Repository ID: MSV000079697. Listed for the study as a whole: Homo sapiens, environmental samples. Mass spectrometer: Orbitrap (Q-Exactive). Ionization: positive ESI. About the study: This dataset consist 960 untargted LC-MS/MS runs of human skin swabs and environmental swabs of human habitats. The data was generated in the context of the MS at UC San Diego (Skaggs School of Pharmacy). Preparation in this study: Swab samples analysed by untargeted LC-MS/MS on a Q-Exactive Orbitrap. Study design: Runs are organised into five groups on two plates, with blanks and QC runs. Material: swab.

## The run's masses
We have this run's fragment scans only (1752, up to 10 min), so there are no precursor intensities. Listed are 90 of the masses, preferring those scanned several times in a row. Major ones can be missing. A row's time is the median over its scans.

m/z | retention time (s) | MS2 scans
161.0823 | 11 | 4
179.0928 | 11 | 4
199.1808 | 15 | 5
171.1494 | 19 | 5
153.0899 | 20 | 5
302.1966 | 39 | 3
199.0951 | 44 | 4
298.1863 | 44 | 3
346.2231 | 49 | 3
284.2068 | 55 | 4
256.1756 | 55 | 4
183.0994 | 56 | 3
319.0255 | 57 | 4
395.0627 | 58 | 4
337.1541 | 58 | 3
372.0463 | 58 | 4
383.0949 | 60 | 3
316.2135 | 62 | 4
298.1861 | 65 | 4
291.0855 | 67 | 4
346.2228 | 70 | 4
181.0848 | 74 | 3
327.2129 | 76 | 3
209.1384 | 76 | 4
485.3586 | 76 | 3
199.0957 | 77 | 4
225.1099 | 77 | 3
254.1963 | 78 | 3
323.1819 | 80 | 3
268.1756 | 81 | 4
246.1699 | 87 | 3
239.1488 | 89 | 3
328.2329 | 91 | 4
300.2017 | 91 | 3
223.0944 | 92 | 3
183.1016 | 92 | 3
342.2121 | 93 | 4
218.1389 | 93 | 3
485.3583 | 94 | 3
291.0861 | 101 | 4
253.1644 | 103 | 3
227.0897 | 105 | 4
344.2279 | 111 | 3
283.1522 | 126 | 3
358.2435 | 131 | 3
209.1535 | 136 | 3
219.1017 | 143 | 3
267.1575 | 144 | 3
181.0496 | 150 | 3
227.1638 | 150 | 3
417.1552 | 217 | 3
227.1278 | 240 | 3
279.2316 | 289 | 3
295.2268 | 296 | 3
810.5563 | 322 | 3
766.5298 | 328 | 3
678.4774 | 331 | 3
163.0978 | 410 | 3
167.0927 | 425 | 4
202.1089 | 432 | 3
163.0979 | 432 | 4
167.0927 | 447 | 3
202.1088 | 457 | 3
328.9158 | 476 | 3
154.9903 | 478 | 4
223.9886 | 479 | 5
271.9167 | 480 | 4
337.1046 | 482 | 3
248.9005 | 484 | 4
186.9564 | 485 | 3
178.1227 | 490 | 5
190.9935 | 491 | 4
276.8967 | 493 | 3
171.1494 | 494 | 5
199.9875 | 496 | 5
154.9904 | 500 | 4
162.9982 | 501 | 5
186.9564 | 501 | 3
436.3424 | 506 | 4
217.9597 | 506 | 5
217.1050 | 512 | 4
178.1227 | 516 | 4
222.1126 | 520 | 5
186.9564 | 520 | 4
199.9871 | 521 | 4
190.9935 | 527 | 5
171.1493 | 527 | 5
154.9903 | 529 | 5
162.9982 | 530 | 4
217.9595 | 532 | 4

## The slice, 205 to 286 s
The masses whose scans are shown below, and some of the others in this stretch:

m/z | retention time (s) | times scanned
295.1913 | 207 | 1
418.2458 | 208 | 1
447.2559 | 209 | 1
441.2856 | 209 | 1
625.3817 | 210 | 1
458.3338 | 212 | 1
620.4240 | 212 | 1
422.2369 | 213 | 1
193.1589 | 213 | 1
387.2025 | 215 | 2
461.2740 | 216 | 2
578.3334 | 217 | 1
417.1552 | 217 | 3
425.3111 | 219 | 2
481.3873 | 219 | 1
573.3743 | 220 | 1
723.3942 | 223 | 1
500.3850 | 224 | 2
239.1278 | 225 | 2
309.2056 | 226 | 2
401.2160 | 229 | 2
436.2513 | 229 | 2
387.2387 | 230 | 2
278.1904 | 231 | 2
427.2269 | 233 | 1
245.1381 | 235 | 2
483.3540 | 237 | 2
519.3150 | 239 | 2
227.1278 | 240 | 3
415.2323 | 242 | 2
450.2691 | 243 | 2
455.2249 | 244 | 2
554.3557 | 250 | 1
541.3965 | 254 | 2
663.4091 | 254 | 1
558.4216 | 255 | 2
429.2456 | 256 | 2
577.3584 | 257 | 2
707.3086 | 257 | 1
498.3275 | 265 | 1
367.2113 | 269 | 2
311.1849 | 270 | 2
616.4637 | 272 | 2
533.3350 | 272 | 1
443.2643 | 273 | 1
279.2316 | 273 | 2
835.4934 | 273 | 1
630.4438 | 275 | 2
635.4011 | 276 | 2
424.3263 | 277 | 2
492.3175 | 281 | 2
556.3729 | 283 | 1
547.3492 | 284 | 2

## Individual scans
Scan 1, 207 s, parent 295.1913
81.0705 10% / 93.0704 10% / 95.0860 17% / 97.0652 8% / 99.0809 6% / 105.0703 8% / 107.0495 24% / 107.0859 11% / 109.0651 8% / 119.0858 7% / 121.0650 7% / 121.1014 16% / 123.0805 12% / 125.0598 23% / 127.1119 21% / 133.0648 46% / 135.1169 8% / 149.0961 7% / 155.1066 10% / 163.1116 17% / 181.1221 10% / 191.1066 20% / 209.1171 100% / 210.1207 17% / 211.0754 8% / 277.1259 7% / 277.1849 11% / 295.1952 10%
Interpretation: Ion C17H27O4+, likely [M+H]+ of C17H26O4; structure open.
Peak formulas, by exact mass: m/z 81.0705 C6H9+ | m/z 93.0704 C7H9+ | m/z 95.0860 C7H11+ | m/z 97.0652 C6H9O+ | m/z 99.0809 C6H11O+ | m/z 105.0703 C8H9+ | m/z 107.0495 C7H7O+ | m/z 107.0859 C8H11+ | m/z 109.0651 C7H9O+ | m/z 119.0858 C9H11+ | m/z 121.0650 C8H9O+ | m/z 121.1014 C9H13+ | m/z 123.0805 C8H11O+ | m/z 125.0598 C7H9O2+ | m/z 127.1119 C8H15O+ | m/z 133.0648 C9H9O+ | m/z 135.1169 C10H15+ | m/z 149.0961 C10H13O+ | m/z 155.1066 C9H15O2+ | m/z 163.1116 C11H15O+ | m/z 181.1221 C11H17O2+ | m/z 191.1066 C12H15O2+ | m/z 209.1171 C12H17O3+ (loss of C5H10O)

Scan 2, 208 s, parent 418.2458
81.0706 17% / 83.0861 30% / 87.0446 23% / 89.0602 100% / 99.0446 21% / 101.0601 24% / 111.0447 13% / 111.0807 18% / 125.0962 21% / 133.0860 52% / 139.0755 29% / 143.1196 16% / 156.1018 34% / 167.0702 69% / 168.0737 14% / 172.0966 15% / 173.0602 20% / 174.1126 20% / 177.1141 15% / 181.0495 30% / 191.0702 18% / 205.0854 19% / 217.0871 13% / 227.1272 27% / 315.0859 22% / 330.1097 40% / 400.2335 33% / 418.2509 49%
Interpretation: Best ion formula, uncertain: C20H36NO8+. A better scan would help confirm this.
Peak formulas, by exact mass: m/z 81.0706 C6H9+ | m/z 83.0861 C6H11+ | m/z 87.0446 C4H7O2+ | m/z 89.0602 C4H9O2+ | m/z 99.0446 C5H7O2+ | m/z 101.0601 C5H9O2+ | m/z 111.0447 C6H7O2+ | m/z 111.0807 C7H11O+ | m/z 125.0962 C8H13O+ | m/z 139.0755 C8H11O2+ | m/z 156.1018 C8H14NO2+ | m/z 167.0702 C9H11O3+ | m/z 172.0966 C8H14NO3+ | m/z 173.0602 C11H9O2+ | m/z 174.1126 C8H16NO3+ | m/z 181.0495 C9H9O4+ | m/z 191.0702 C11H11O3+ | m/z 205.0854 C12H13O3+ | m/z 217.0871 C13H13O3+ | m/z 227.1272 C12H19O4+ | m/z 400.2335 C20H34NO7+ (loss of H2O)

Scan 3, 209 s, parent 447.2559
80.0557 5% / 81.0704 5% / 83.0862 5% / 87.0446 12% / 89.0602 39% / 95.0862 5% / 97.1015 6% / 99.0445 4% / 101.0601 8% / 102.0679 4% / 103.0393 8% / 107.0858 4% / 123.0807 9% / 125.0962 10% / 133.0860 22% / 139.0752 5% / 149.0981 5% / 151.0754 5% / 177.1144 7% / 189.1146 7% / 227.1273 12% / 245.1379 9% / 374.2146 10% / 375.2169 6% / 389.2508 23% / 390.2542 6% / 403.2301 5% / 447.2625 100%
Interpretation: Fragments with one fitting formula: 123.0807 C8H11O+, 107.0858 C8H11+, 103.0393 C4H7O3+, 101.0601 C5H9O2+, 99.0445 C5H7O2+, 97.1015 C7H13+, 95.0862 C7H11+, 89.0602 C4H9O2+, 87.0446 C4H7O2+, 83.0862 C6H11+, 81.0704 C6H9+. Often a marker: 89.0602 (polyethylene glycol unit); isomers are possible.

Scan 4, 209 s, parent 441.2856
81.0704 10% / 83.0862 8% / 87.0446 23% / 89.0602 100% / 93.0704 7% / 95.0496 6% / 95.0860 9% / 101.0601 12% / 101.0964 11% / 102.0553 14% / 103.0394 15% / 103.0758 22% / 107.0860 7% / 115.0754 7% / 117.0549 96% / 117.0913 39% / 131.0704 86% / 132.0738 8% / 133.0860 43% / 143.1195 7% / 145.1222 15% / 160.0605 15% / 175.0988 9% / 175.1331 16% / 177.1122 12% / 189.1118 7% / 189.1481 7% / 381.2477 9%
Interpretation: Fragments with one fitting formula: 117.0913 C6H13O2+, 117.0549 C5H9O3+, 107.0860 C8H11+, 103.0758 C5H11O2+, 103.0394 C4H7O3+, 102.0553 C4H8NO2+, 101.0964 C6H13O+, 101.0601 C5H9O2+, 95.0860 C7H11+, 95.0496 C6H7O+, 93.0704 C7H9+, 89.0602 C4H9O2+, 87.0446 C4H7O2+, 83.0862 C6H11+, 81.0704 C6H9+. Often a marker: 89.0602 (polyethylene glycol unit); isomers are possible.

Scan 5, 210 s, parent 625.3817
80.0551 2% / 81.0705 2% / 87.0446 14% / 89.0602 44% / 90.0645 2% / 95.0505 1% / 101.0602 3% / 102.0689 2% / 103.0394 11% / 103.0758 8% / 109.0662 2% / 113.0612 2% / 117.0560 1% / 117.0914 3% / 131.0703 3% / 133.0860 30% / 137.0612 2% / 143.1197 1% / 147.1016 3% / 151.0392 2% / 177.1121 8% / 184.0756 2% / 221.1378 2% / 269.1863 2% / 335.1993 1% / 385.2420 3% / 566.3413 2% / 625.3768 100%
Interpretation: Fragments with one fitting formula: 117.0914 C6H13O2+, 103.0758 C5H11O2+, 103.0394 C4H7O3+, 101.0602 C5H9O2+, 89.0602 C4H9O2+, 87.0446 C4H7O2+. Often a marker: 89.0602 (polyethylene glycol unit); isomers are possible. Tentative formulas, best first: C31H53N4O9+, score 0.11.

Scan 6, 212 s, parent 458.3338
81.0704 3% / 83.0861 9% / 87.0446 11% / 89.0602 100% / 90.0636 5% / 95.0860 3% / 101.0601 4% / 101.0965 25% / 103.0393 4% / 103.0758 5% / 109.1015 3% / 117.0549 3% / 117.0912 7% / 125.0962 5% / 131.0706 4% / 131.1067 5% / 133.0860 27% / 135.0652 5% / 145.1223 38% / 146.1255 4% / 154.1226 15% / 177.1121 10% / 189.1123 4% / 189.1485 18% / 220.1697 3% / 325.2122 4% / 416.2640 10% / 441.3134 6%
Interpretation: Best ion formula, uncertain: C21H48NO9+.
Peak formulas, by exact mass: m/z 83.0861 C6H11+ | m/z 87.0446 C4H7O2+ | m/z 89.0602 C4H9O2+ | m/z 101.0965 C6H13O+ | m/z 103.0758 C5H11O2+ | m/z 117.0912 C6H13O2+ | m/z 125.0962 C8H13O+ | m/z 131.0706 C6H11O3+ | m/z 131.1067 C7H15O2+ | m/z 135.0652 C5H11O4+ | m/z 145.1223 C8H17O2+ | m/z 154.1226 C9H16NO+ | m/z 189.1485 C10H21O3+

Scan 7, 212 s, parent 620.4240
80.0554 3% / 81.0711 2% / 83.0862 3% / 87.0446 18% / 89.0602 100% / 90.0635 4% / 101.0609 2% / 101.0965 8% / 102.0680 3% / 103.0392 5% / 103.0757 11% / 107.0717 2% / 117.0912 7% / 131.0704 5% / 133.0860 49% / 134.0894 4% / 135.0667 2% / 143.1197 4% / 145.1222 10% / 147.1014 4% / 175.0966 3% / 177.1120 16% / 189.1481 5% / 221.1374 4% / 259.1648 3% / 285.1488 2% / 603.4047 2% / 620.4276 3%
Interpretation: Fragments with one fitting formula: 117.0912 C6H13O2+, 103.0757 C5H11O2+, 101.0965 C6H13O+, 89.0602 C4H9O2+, 87.0446 C4H7O2+. Often a marker: 89.0602 (polyethylene glycol unit); isomers are possible.

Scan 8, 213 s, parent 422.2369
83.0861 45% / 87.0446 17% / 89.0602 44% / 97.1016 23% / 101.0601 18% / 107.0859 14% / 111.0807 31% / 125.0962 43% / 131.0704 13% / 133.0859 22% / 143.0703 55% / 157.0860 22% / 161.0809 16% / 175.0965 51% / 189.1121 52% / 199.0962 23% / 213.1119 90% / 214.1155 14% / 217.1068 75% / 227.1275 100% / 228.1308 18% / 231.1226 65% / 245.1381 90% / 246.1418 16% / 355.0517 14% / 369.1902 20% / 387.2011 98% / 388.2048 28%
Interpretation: Best ion formula, uncertain: C19H36NO9+.
Peak formulas, by exact mass: m/z 83.0861 C6H11+ | m/z 87.0446 C4H7O2+ | m/z 89.0602 C4H9O2+ | m/z 97.1016 C7H13+ | m/z 101.0601 C5H9O2+ | m/z 107.0859 C8H11+ | m/z 111.0807 C7H11O+ | m/z 125.0962 C8H13O+ | m/z 131.0704 C6H11O3+ | m/z 143.0703 C7H11O3+ | m/z 157.0860 C8H13O3+ | m/z 161.0809 C7H13O4+ | m/z 175.0965 C8H15O4+ | m/z 189.1121 C9H17O4+ | m/z 199.0962 C10H15O4+ | m/z 213.1119 C11H17O4+ | m/z 217.1068 C10H17O5+ | m/z 227.1275 C12H19O4+ | m/z 231.1226 C11H19O5+ | m/z 245.1381 C12H21O5+ | m/z 369.1902 C19H29O7+ (loss of 2 H2O + NH3) | m/z 387.2011 C19H31O8+ (loss of H2O + NH3)

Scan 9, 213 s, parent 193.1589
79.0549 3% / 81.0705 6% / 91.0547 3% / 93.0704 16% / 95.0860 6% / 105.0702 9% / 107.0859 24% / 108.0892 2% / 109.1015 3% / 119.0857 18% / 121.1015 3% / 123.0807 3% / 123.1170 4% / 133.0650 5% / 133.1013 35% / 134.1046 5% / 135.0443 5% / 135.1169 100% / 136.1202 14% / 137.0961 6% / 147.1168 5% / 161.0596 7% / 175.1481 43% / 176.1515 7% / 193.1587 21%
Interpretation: Ion C13H21O+, likely [M+H]+ of C13H20O; structure open.
Candidates for C13H20O [M+H]+, with the chance of each: Ionone, CC(=O)C=CC1C(C)=CCCC1(C)C, p=0.10 | 1-(3-methyl-6-prop-1-en-2-ylcyclohex-2-en-1-yl)propan-2-one, C=C(C)C1CCC(C)=CC1CC(C)=O, p=0.05 | pseudoionone, CC(=O)C=CC=C(C)CCC=C(C)C, p=0.04 | something else, p=0.81
Peak formulas, by exact mass: m/z 81.0705 C6H9+ | m/z 93.0704 C7H9+ | m/z 95.0860 C7H11+ (loss of C6H10O) | m/z 105.0702 C8H9+ (loss of C5H12O) | m/z 107.0859 C8H11+ (loss of C5H10O) | m/z 119.0857 C9H11+ (loss of C4H10O) | m/z 123.1170 C9H15+ (loss of C4H6O) | m/z 135.1169 C10H15+ (loss of C3H6O) | m/z 137.0961 C9H13O+ (loss of C4H8) | m/z 147.1168 C11H15+ (loss of C2H6O) | m/z 175.1481 C13H19+ (loss of H2O) | m/z 193.1587 precursor

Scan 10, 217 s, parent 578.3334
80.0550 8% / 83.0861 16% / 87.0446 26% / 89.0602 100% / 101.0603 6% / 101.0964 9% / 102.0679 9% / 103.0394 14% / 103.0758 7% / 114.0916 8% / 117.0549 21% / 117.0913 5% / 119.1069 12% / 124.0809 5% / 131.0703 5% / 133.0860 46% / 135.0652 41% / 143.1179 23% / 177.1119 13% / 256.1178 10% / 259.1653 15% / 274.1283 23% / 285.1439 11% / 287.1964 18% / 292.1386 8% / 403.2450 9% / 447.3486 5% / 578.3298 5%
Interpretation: Fragments with one fitting formula: 119.1069 C6H15O2+, 117.0913 C6H13O2+, 117.0549 C5H9O3+, 114.0916 C6H12NO+, 103.0758 C5H11O2+, 103.0394 C4H7O3+, 101.0964 C6H13O+, 101.0603 C5H9O2+, 89.0602 C4H9O2+, 87.0446 C4H7O2+, 83.0861 C6H11+. Often a marker: 89.0602 (polyethylene glycol unit); isomers are possible.

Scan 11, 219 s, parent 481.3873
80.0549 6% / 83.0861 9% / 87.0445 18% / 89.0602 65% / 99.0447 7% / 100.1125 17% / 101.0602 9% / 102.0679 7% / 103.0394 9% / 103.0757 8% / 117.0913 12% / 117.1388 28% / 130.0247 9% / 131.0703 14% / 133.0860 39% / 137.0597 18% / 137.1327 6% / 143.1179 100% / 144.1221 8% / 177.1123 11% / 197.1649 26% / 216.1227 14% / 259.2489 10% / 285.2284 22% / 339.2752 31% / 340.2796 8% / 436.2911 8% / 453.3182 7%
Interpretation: Fragments with one fitting formula: 137.1327 C10H17+, 117.1388 C6H17N2+, 117.0913 C6H13O2+, 103.0757 C5H11O2+, 103.0394 C4H7O3+, 101.0602 C5H9O2+, 100.1125 C6H14N+, 99.0447 C5H7O2+, 89.0602 C4H9O2+, 87.0445 C4H7O2+, 83.0861 C6H11+. Often a marker: 89.0602 (polyethylene glycol unit); isomers are possible.

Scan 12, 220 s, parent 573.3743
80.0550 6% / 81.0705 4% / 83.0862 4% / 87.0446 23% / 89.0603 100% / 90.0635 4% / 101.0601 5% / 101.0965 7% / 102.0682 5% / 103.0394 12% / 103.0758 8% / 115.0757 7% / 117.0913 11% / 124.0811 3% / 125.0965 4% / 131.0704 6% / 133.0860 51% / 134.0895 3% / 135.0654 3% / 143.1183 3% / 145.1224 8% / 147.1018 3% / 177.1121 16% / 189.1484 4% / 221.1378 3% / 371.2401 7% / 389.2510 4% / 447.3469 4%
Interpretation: Tentative formulas, best first: C29H53N2O9+, score 0.56. Assuming C29H53N2O9+: assigned ions: 371.2401 C15H35N2O8+, 145.1224 C8H17O2+, 131.0704 C6H11O3+, 117.0913 C6H13O2+, 115.0757 C6H11O2+, 103.0758 C5H11O2+, 103.0394 C4H7O3+, 101.0965 C6H13O+, 101.0601 C5H9O2+, 89.0603 C4H9O2+, 87.0446 C4H7O2+, 83.0862 C6H11+.

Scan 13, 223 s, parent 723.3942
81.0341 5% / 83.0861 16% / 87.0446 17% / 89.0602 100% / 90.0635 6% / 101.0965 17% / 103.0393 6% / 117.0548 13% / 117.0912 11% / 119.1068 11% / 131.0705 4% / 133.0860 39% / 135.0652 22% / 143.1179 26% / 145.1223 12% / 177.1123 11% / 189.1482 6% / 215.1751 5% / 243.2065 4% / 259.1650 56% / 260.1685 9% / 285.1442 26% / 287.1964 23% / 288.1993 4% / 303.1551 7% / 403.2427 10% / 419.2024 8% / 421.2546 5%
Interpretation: Fragments with one fitting formula: 119.1068 C6H15O2+, 117.0912 C6H13O2+, 117.0548 C5H9O3+, 103.0393 C4H7O3+, 101.0965 C6H13O+, 89.0602 C4H9O2+, 87.0446 C4H7O2+, 83.0861 C6H11+. Often a marker: 89.0602 (polyethylene glycol unit); isomers are possible.

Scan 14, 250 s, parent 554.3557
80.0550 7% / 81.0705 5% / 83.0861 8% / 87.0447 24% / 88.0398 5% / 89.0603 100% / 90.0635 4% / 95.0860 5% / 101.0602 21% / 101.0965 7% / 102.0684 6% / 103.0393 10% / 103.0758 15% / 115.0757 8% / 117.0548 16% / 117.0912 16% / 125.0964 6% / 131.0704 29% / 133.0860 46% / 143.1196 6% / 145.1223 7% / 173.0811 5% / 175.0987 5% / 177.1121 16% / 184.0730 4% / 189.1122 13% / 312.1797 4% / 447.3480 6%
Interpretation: Fragments with one fitting formula: 125.0964 C8H13O+, 117.0912 C6H13O2+, 117.0548 C5H9O3+, 115.0757 C6H11O2+, 103.0758 C5H11O2+, 103.0393 C4H7O3+, 101.0965 C6H13O+, 101.0602 C5H9O2+, 89.0603 C4H9O2+, 87.0447 C4H7O2+, 83.0861 C6H11+, 81.0705 C6H9+. Often a marker: 89.0603 (polyethylene glycol unit); isomers are possible. Tentative formulas, best first: C26H52NO11+, score 0.10.

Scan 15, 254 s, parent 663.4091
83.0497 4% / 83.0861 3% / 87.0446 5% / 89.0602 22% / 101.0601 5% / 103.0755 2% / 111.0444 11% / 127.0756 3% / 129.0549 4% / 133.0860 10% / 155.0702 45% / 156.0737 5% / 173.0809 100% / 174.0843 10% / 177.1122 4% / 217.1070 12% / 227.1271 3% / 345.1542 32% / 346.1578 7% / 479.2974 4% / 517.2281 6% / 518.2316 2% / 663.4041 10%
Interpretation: Fragments with one fitting formula: 111.0444 C6H7O2+, 101.0601 C5H9O2+, 89.0602 C4H9O2+, 87.0446 C4H7O2+. Often a marker: 89.0602 (polyethylene glycol unit); isomers are possible.

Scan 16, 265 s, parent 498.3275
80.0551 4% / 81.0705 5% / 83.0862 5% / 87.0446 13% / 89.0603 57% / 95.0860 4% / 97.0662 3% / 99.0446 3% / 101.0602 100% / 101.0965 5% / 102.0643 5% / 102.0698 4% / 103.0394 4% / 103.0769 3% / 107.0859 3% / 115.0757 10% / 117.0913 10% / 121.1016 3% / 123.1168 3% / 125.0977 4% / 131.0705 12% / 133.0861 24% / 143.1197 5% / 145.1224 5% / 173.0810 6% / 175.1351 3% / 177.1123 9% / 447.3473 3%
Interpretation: Ion C23H48NO10+, likely [M+NH4]+ of C23H44O10; structure open.
Candidates for C23H44O10 [M+NH4]+, with the chance of each: C=CC(=O)OCCOCCOCCOCCOCCOCCOCCOCCOCCCC, p=0.07 | C=CCOCCOCCOCCOCCOCCOCCOCCOCCOCCOC=C, p=0.03 | something else, p=0.90
Peak formulas, by exact mass: m/z 81.0705 C6H9+ | m/z 83.0862 C6H11+ | m/z 87.0446 C4H7O2+ | m/z 89.0603 C4H9O2+ | m/z 95.0860 C7H11+ | m/z 101.0602 C5H9O2+ | m/z 101.0965 C6H13O+ | m/z 103.0394 C4H7O3+ | m/z 115.0757 C6H11O2+ | m/z 117.0913 C6H13O2+ | m/z 131.0705 C6H11O3+ | m/z 145.1224 C8H17O2+ | m/z 173.0810 C8H13O4+

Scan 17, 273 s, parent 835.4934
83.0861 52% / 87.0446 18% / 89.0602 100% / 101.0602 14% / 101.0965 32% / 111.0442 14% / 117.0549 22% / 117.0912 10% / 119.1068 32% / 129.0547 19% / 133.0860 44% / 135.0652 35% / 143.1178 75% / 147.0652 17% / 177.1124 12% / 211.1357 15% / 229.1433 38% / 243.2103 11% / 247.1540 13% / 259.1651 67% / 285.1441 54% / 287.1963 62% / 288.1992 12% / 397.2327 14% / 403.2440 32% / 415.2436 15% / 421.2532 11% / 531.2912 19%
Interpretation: Fragments with one fitting formula: 119.1068 C6H15O2+, 117.0912 C6H13O2+, 117.0549 C5H9O3+, 111.0442 C6H7O2+, 101.0965 C6H13O+, 101.0602 C5H9O2+, 89.0602 C4H9O2+, 87.0446 C4H7O2+, 83.0861 C6H11+. Often a marker: 89.0602 (polyethylene glycol unit); isomers are possible.

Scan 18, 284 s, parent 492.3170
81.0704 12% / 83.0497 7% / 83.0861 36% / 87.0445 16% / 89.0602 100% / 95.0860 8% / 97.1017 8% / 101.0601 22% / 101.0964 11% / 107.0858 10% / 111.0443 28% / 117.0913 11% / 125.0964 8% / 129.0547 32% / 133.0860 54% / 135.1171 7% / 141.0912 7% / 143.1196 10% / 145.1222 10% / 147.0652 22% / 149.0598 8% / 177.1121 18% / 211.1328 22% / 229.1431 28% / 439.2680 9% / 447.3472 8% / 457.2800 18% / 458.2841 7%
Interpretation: Ion C24H46NO9+, likely [M+NH4]+ of C24H42O9; structure open. A better scan would help confirm this.
Candidates for C24H42O9 [M+NH4]+, with the chance of each: O=C(O)CCCCC(=O)OCCCCCCOC(=O)CCCCC(=O)OCCCCCCO (in silico), p=0.12 | something else, p=0.88
Peak formulas, by exact mass: m/z 81.0704 C6H9+ | m/z 83.0497 C5H7O+ | m/z 83.0861 C6H11+ | m/z 87.0445 C4H7O2+ | m/z 89.0602 C4H9O2+ | m/z 95.0860 C7H11+ | m/z 97.1017 C7H13+ | m/z 101.0601 C5H9O2+ | m/z 101.0964 C6H13O+ | m/z 107.0858 C8H11+ | m/z 111.0443 C6H7O2+ | m/z 117.0913 C6H13O2+ | m/z 125.0964 C8H13O+ | m/z 129.0547 C6H9O3+ | m/z 135.1171 C10H15+ | m/z 141.0912 C8H13O2+ | m/z 145.1222 C8H17O2+ | m/z 147.0652 C6H11O4+ | m/z 149.0598 C9H9O2+ | m/z 211.1328 C12H19O3+ | m/z 229.1431 C12H21O4+ | m/z 439.2680 C24H39O7+ (loss of 2 H2O + NH3) | m/z 457.2800 C24H41O8+ (loss of H2O + NH3)

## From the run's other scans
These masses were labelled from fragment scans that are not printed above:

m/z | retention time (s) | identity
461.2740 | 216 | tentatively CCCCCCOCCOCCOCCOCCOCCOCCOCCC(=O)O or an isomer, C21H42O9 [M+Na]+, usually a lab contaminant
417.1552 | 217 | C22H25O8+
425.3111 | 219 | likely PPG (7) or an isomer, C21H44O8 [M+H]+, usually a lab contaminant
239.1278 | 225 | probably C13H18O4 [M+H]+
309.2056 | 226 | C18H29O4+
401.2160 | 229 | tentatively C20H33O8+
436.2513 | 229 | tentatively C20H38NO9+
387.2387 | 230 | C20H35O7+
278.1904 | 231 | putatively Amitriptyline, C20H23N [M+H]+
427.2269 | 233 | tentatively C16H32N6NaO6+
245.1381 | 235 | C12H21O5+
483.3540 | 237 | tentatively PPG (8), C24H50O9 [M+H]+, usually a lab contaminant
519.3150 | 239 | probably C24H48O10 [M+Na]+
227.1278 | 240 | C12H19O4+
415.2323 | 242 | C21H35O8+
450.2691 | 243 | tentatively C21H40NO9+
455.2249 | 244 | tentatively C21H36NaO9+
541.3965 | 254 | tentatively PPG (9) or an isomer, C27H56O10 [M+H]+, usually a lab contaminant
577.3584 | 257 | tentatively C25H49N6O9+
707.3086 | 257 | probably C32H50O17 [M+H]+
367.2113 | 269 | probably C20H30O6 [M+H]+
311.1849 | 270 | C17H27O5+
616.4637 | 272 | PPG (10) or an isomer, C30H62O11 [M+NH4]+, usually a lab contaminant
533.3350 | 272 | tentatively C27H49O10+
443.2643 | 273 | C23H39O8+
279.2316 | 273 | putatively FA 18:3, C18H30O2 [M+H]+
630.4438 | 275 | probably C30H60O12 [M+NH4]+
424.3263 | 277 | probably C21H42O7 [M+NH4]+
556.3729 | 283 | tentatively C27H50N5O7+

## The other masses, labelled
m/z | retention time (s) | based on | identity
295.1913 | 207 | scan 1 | probably C17H26O4 [M+H]+
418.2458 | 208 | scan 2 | tentatively C20H36NO8+
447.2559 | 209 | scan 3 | unlabelled
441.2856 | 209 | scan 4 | unlabelled
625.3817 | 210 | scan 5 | unlabelled
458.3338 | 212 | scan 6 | tentatively C21H48NO9+
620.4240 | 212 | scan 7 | unlabelled
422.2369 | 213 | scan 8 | tentatively C19H36NO9+
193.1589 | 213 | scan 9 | probably C13H20O [M+H]+
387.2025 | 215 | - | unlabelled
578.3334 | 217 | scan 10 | unlabelled
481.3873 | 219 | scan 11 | unlabelled
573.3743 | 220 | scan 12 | unlabelled
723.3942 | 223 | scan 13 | unlabelled
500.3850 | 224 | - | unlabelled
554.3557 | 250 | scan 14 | unlabelled
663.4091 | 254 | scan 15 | unlabelled
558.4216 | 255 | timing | probably [M+NH4]+ of the molecule that gives 541.3965 (tentatively PPG (9) or an isomer), usually a lab contaminant
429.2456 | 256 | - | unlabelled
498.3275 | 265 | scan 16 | probably C23H44O10 [M+NH4]+
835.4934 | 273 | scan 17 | unlabelled
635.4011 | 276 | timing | probably [M+Na]+ of the molecule that gives 630.4438 (C30H60O12)
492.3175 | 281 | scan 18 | probably C24H42O9 [M+NH4]+
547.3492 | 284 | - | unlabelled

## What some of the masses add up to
- At 254 s, 2 masses probably come from one molecule, tentatively PPG (9) or an isomer (C27H56O10), usually a lab contaminant: 541.3965 [M+H]+ and 558.4216 [M+NH4]+.
- At 275 s, 2 masses probably come from one molecule, C30H60O12: 630.4438 [M+NH4]+ and 635.4011 [M+Na]+.